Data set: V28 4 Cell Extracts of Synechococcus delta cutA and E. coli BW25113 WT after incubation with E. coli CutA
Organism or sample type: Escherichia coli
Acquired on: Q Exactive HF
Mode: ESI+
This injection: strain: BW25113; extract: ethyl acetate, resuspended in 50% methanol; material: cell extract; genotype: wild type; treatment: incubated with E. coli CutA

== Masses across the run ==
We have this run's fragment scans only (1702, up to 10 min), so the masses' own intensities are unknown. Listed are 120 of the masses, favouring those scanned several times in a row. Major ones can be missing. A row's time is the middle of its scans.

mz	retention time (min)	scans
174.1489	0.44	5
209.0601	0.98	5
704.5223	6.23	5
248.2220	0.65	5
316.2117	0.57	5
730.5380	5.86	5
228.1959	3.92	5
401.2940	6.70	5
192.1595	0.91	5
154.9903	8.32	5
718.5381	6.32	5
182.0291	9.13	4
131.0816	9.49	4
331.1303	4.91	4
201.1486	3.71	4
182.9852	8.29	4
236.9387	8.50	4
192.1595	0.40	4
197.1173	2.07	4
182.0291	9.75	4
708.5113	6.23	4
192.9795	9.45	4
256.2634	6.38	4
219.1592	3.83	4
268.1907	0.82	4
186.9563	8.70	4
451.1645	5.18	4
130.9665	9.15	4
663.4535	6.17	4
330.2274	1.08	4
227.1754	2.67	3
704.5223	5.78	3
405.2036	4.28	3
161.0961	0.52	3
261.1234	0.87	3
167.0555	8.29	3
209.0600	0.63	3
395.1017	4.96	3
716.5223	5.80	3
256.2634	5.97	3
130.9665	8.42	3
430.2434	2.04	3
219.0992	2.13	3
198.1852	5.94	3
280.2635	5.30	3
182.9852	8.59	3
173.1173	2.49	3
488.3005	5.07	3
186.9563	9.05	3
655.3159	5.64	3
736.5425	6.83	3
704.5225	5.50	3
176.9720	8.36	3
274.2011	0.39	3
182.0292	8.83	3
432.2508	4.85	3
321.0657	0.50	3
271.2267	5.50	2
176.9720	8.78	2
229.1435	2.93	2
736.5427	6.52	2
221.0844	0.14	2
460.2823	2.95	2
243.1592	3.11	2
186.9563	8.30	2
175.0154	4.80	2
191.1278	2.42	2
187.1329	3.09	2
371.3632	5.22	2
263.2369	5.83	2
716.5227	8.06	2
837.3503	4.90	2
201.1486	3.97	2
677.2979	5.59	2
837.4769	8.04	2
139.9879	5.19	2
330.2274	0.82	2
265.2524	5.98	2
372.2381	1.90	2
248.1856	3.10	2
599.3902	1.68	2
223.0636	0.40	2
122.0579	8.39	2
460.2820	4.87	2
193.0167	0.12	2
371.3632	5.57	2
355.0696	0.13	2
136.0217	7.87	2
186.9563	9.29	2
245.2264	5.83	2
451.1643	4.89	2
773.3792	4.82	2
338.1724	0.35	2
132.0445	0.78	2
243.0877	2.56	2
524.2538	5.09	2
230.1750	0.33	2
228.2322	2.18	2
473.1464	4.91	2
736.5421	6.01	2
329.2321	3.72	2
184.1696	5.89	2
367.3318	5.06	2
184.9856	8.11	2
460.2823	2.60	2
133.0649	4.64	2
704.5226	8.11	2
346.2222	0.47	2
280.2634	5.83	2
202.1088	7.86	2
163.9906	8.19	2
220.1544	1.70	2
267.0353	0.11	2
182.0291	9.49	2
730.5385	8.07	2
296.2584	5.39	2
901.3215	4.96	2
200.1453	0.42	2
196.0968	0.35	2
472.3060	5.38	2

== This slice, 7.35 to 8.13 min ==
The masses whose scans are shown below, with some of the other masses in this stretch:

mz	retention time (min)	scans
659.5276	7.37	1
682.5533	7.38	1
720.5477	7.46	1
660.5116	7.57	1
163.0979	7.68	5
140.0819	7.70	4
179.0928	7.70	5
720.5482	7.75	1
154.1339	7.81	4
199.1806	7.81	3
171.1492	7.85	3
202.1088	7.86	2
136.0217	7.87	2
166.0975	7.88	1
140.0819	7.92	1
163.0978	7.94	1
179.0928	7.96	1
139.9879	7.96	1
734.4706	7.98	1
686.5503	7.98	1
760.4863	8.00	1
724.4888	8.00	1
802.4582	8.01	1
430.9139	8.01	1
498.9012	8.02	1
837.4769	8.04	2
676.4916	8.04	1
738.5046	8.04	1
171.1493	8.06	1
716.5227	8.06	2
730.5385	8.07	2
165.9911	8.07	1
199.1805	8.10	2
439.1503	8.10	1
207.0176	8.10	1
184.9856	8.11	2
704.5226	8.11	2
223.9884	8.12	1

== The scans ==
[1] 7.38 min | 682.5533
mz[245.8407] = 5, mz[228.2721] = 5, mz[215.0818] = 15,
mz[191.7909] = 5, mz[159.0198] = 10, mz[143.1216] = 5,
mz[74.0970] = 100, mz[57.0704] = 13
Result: Fragments with one fitting formula: 74.0970 C4H12N+, 57.0704 C4H9+.

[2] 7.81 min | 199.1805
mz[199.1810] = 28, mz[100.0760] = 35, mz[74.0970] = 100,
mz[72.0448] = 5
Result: C11H23N2O+; most likely C11H22N2O as [M+H]+. No structure assigned. Likely class: Organic carbonic acids and derivatives.
Ranked candidates for C11H22N2O [M+H]+: 3-cyclohexyl-1,1-diethylurea, CCN(CC)C(=O)NC1CCCCC1 0.20 | not listed 0.80
Assigned peaks: 72.0448 = C3H6NO+ (C8H17N lost) | 74.0970 = C4H12N+ (C7H11NO lost) | 100.0760 = C5H10NO+ (C6H13N lost) | 199.1810 = precursor

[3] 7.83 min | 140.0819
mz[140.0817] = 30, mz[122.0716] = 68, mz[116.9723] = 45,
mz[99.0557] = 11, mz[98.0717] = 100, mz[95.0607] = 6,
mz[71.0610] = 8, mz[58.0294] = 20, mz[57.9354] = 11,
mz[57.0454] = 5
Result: C6H10N3O+; most likely C6H9N3O as [M+H]+. No structure assigned.
Assigned peaks: 57.0454 = C2H5N2+ (C4H5NO lost) | 58.0294 = C2H4NO+ (C4H6N2 lost) | 71.0610 = C3H7N2+ (C3H3NO lost) | 95.0607 = C5H7N2+ (CH3NO lost) | 98.0717 = C4H8N3+ (C2H2O lost) | 99.0557 = C4H7N2O+ (C2H3N lost) | 122.0716 = C6H8N3+ (H2O lost) | 140.0817 = precursor

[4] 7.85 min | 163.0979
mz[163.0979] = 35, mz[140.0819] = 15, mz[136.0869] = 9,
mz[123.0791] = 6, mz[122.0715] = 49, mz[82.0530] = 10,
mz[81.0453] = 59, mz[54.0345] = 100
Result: The ion is C8H11N4+.
Assigned peaks: 54.0345 = C3H4N+ (C5H7N3 lost) | 81.0453 = C4H5N2+ (C4H6N2 lost) | 122.0715 = C6H8N3+ (C2H3N lost) | 136.0869 = C7H10N3+ (HCN lost) | 163.0979 = precursor

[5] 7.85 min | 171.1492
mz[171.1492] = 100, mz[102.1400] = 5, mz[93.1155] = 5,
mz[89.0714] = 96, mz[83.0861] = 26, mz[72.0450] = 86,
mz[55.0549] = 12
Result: C9H19N2O+; most likely C9H18N2O as [M+H]+. No structure assigned.
Ranked candidates for C9H18N2O [M+H]+: 3-Cyclohexyl-1,1-dimethylurea, CN(C)C(=O)NC1CCCCC1 0.28 | not listed 0.72
Assigned peaks: 55.0549 = C4H7+ (C5H12N2O lost) | 72.0450 = C3H6NO+ (C6H13N lost) | 83.0861 = C6H11+ (C3H8N2O lost) | 89.0714 = C3H9N2O+ (C6H10 lost) | 171.1492 = precursor

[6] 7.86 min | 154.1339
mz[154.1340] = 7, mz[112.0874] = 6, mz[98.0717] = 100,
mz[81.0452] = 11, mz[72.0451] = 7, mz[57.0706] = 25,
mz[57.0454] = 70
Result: C8H16N3+; most likely C8H15N3 as [M+H]+. No structure assigned.
Assigned peaks: 57.0454 = C2H5N2+ (C6H11N lost) | 57.0706 = C4H9+ (C4H7N3 lost) | 81.0452 = C4H5N2+ (C4H11N lost) | 98.0717 = C4H8N3+ (C4H8 lost) | 112.0874 = C5H10N3+ (C3H6 lost) | 154.1340 = precursor

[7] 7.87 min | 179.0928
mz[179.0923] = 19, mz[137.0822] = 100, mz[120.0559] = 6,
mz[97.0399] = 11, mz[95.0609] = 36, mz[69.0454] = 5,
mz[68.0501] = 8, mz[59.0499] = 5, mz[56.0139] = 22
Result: The ion is C8H11N4O+.
Assigned peaks: 56.0139 = C2H2NO+ (C6H9N3 lost) | 59.0499 = C3H7O+ (C5H4N4 lost) | 68.0501 = C4H6N+ (C4H5N3O lost) | 69.0454 = C3H5N2+ (C5H6N2O lost) | 95.0609 = C5H7N2+ (C3H4N2O lost) | 97.0399 = C4H5N2O+ (C4H6N2 lost) | 120.0559 = C6H6N3+ (C2H5NO lost) | 137.0822 = C6H9N4+ (C2H2O lost) | 179.0923 = precursor

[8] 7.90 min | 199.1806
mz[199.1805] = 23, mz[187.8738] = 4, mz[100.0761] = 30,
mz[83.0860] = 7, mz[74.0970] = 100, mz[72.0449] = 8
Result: C11H23N2O+; most likely C11H22N2O as [M+H]+. No structure assigned. Likely class: Organic carbonic acids and derivatives.
Ranked candidates for C11H22N2O [M+H]+: 3-cyclohexyl-1,1-diethylurea, CCN(CC)C(=O)NC1CCCCC1 0.20 | not listed 0.80
Assigned peaks: 72.0449 = C3H6NO+ (C8H17N lost) | 74.0970 = C4H12N+ (C7H11NO lost) | 83.0860 = C6H11+ (C5H12N2O lost) | 100.0761 = C5H10NO+ (C6H13N lost) | 199.1805 = precursor

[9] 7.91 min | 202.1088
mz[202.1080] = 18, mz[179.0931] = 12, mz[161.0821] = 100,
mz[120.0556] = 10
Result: The ion is C10H12N5+.
Assigned peaks: 120.0556 = C6H6N3+ (C4H6N2 lost) | 161.0821 = C8H9N4+ (C2H3N lost) | 202.1080 = precursor

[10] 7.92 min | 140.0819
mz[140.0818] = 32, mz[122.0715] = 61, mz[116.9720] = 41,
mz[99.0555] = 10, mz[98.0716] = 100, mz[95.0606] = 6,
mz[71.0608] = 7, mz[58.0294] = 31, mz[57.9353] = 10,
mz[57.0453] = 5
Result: C6H10N3O+; most likely C6H9N3O as [M+H]+. No structure assigned.
Assigned peaks: 57.0453 = C2H5N2+ (C4H5NO lost) | 58.0294 = C2H4NO+ (C4H6N2 lost) | 71.0608 = C3H7N2+ (C3H3NO lost) | 95.0606 = C5H7N2+ (CH3NO lost) | 98.0716 = C4H8N3+ (C2H2O lost) | 99.0555 = C4H7N2O+ (C2H3N lost) | 122.0715 = C6H8N3+ (H2O lost) | 140.0818 = precursor

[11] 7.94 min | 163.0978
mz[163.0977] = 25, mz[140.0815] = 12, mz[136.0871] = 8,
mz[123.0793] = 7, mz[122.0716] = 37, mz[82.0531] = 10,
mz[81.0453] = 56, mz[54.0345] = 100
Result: The ion is C8H11N4+.
Assigned peaks: 54.0345 = C3H4N+ (C5H7N3 lost) | 81.0453 = C4H5N2+ (C4H6N2 lost) | 122.0716 = C6H8N3+ (C2H3N lost) | 136.0871 = C7H10N3+ (HCN lost) | 163.0977 = precursor

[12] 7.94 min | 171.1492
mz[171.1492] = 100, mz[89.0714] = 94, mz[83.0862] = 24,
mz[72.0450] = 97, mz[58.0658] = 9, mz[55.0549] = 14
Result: C9H19N2O+; most likely C9H18N2O as [M+H]+. No structure assigned.
Ranked candidates for C9H18N2O [M+H]+: 3-Cyclohexyl-1,1-dimethylurea, CN(C)C(=O)NC1CCCCC1 0.28 | not listed 0.72
Assigned peaks: 55.0549 = C4H7+ (C5H12N2O lost) | 58.0658 = C3H8N+ (C6H11NO lost) | 72.0450 = C3H6NO+ (C6H13N lost) | 83.0862 = C6H11+ (C3H8N2O lost) | 89.0714 = C3H9N2O+ (C6H10 lost) | 171.1492 = precursor

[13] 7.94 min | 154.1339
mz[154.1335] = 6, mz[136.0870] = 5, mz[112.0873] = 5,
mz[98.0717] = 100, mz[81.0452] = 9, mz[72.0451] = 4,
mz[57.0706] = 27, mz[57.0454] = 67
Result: C8H16N3+; most likely C8H15N3 as [M+H]+. No structure assigned.
Assigned peaks: 57.0454 = C2H5N2+ (C6H11N lost) | 57.0706 = C4H9+ (C4H7N3 lost) | 81.0452 = C4H5N2+ (C4H11N lost) | 98.0717 = C4H8N3+ (C4H8 lost) | 112.0873 = C5H10N3+ (C3H6 lost) | 154.1335 = precursor

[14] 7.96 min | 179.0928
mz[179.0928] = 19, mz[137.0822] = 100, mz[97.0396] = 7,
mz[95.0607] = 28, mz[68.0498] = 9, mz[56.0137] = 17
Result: The ion is C8H11N4O+.
Assigned peaks: 56.0137 = C2H2NO+ (C6H9N3 lost) | 68.0498 = C4H6N+ (C4H5N3O lost) | 95.0607 = C5H7N2+ (C3H4N2O lost) | 97.0396 = C4H5N2O+ (C4H6N2 lost) | 137.0822 = C6H9N4+ (C2H2O lost) | 179.0928 = precursor

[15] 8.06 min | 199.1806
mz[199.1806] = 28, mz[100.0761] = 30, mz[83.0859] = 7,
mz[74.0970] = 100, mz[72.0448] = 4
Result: C11H23N2O+; most likely C11H22N2O as [M+H]+. No structure assigned. Likely class: Organic carbonic acids and derivatives.
Ranked candidates for C11H22N2O [M+H]+: 3-cyclohexyl-1,1-diethylurea, CCN(CC)C(=O)NC1CCCCC1 0.20 | not listed 0.80
Assigned peaks: 72.0448 = C3H6NO+ (C8H17N lost) | 74.0970 = C4H12N+ (C7H11NO lost) | 83.0859 = C6H11+ (C5H12N2O lost) | 100.0761 = C5H10NO+ (C6H13N lost) | 199.1806 = precursor

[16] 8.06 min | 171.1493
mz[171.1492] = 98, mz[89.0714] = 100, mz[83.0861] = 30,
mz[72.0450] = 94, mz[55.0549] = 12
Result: C9H19N2O+; most likely C9H18N2O as [M+H]+. No structure assigned.
Ranked candidates for C9H18N2O [M+H]+: 3-Cyclohexyl-1,1-dimethylurea, CN(C)C(=O)NC1CCCCC1 0.28 | not listed 0.72
Assigned peaks: 55.0549 = C4H7+ (C5H12N2O lost) | 72.0450 = C3H6NO+ (C6H13N lost) | 83.0861 = C6H11+ (C3H8N2O lost) | 89.0714 = C3H9N2O+ (C6H10 lost) | 171.1492 = precursor

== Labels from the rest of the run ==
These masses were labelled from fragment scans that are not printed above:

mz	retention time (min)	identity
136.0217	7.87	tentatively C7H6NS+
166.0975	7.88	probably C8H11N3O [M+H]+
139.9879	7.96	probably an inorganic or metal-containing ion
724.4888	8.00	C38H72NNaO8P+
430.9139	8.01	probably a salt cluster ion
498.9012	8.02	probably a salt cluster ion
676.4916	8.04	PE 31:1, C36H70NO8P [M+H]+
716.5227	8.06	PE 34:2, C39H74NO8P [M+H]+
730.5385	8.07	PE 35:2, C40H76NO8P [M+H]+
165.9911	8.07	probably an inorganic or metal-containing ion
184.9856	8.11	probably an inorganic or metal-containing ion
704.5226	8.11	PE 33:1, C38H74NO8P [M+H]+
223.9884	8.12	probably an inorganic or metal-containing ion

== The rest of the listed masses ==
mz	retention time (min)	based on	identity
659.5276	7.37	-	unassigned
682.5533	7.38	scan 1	unassigned
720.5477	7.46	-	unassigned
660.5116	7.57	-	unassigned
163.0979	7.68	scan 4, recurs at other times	C8H11N4+ (perhaps background, or a peak's tail)
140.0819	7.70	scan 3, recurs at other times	probably C6H9N3O [M+H]+ (perhaps background, or a peak's tail)
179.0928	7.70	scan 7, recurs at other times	C8H11N4O+ (perhaps background, or a peak's tail)
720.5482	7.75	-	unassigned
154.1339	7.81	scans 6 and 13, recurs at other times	probably C8H15N3 [M+H]+ (perhaps background, or a peak's tail)
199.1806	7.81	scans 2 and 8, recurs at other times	probably C11H22N2O [M+H]+ (perhaps background, or a peak's tail)
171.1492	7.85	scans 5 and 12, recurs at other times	probably C9H18N2O [M+H]+ (perhaps background, or a peak's tail)
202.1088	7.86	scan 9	C10H12N5+
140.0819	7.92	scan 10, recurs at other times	probably C6H9N3O [M+H]+ (perhaps background, or a peak's tail)
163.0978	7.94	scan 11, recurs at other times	C8H11N4+ (perhaps background, or a peak's tail)
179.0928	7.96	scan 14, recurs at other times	C8H11N4O+ (perhaps background, or a peak's tail)
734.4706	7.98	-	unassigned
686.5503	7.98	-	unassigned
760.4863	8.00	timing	probably [M+2Na-H]+ of the molecule that gives 716.5227 (PE 34:2)
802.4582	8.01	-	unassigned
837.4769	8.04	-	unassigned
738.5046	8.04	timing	probably [M+Na]+ of the molecule that gives 716.5227 (PE 34:2)
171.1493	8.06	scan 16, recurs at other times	probably C9H18N2O [M+H]+ (perhaps background, or a peak's tail)
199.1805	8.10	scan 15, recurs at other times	probably C11H22N2O [M+H]+ (perhaps background, or a peak's tail)
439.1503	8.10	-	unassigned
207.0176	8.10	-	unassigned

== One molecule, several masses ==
- At 8.06 min, 3 masses probably come from one molecule, PE 34:2 (C39H74NO8P): 716.5227 [M+H]+, 738.5046 [M+Na]+ and 760.4863 [M+2Na-H]+.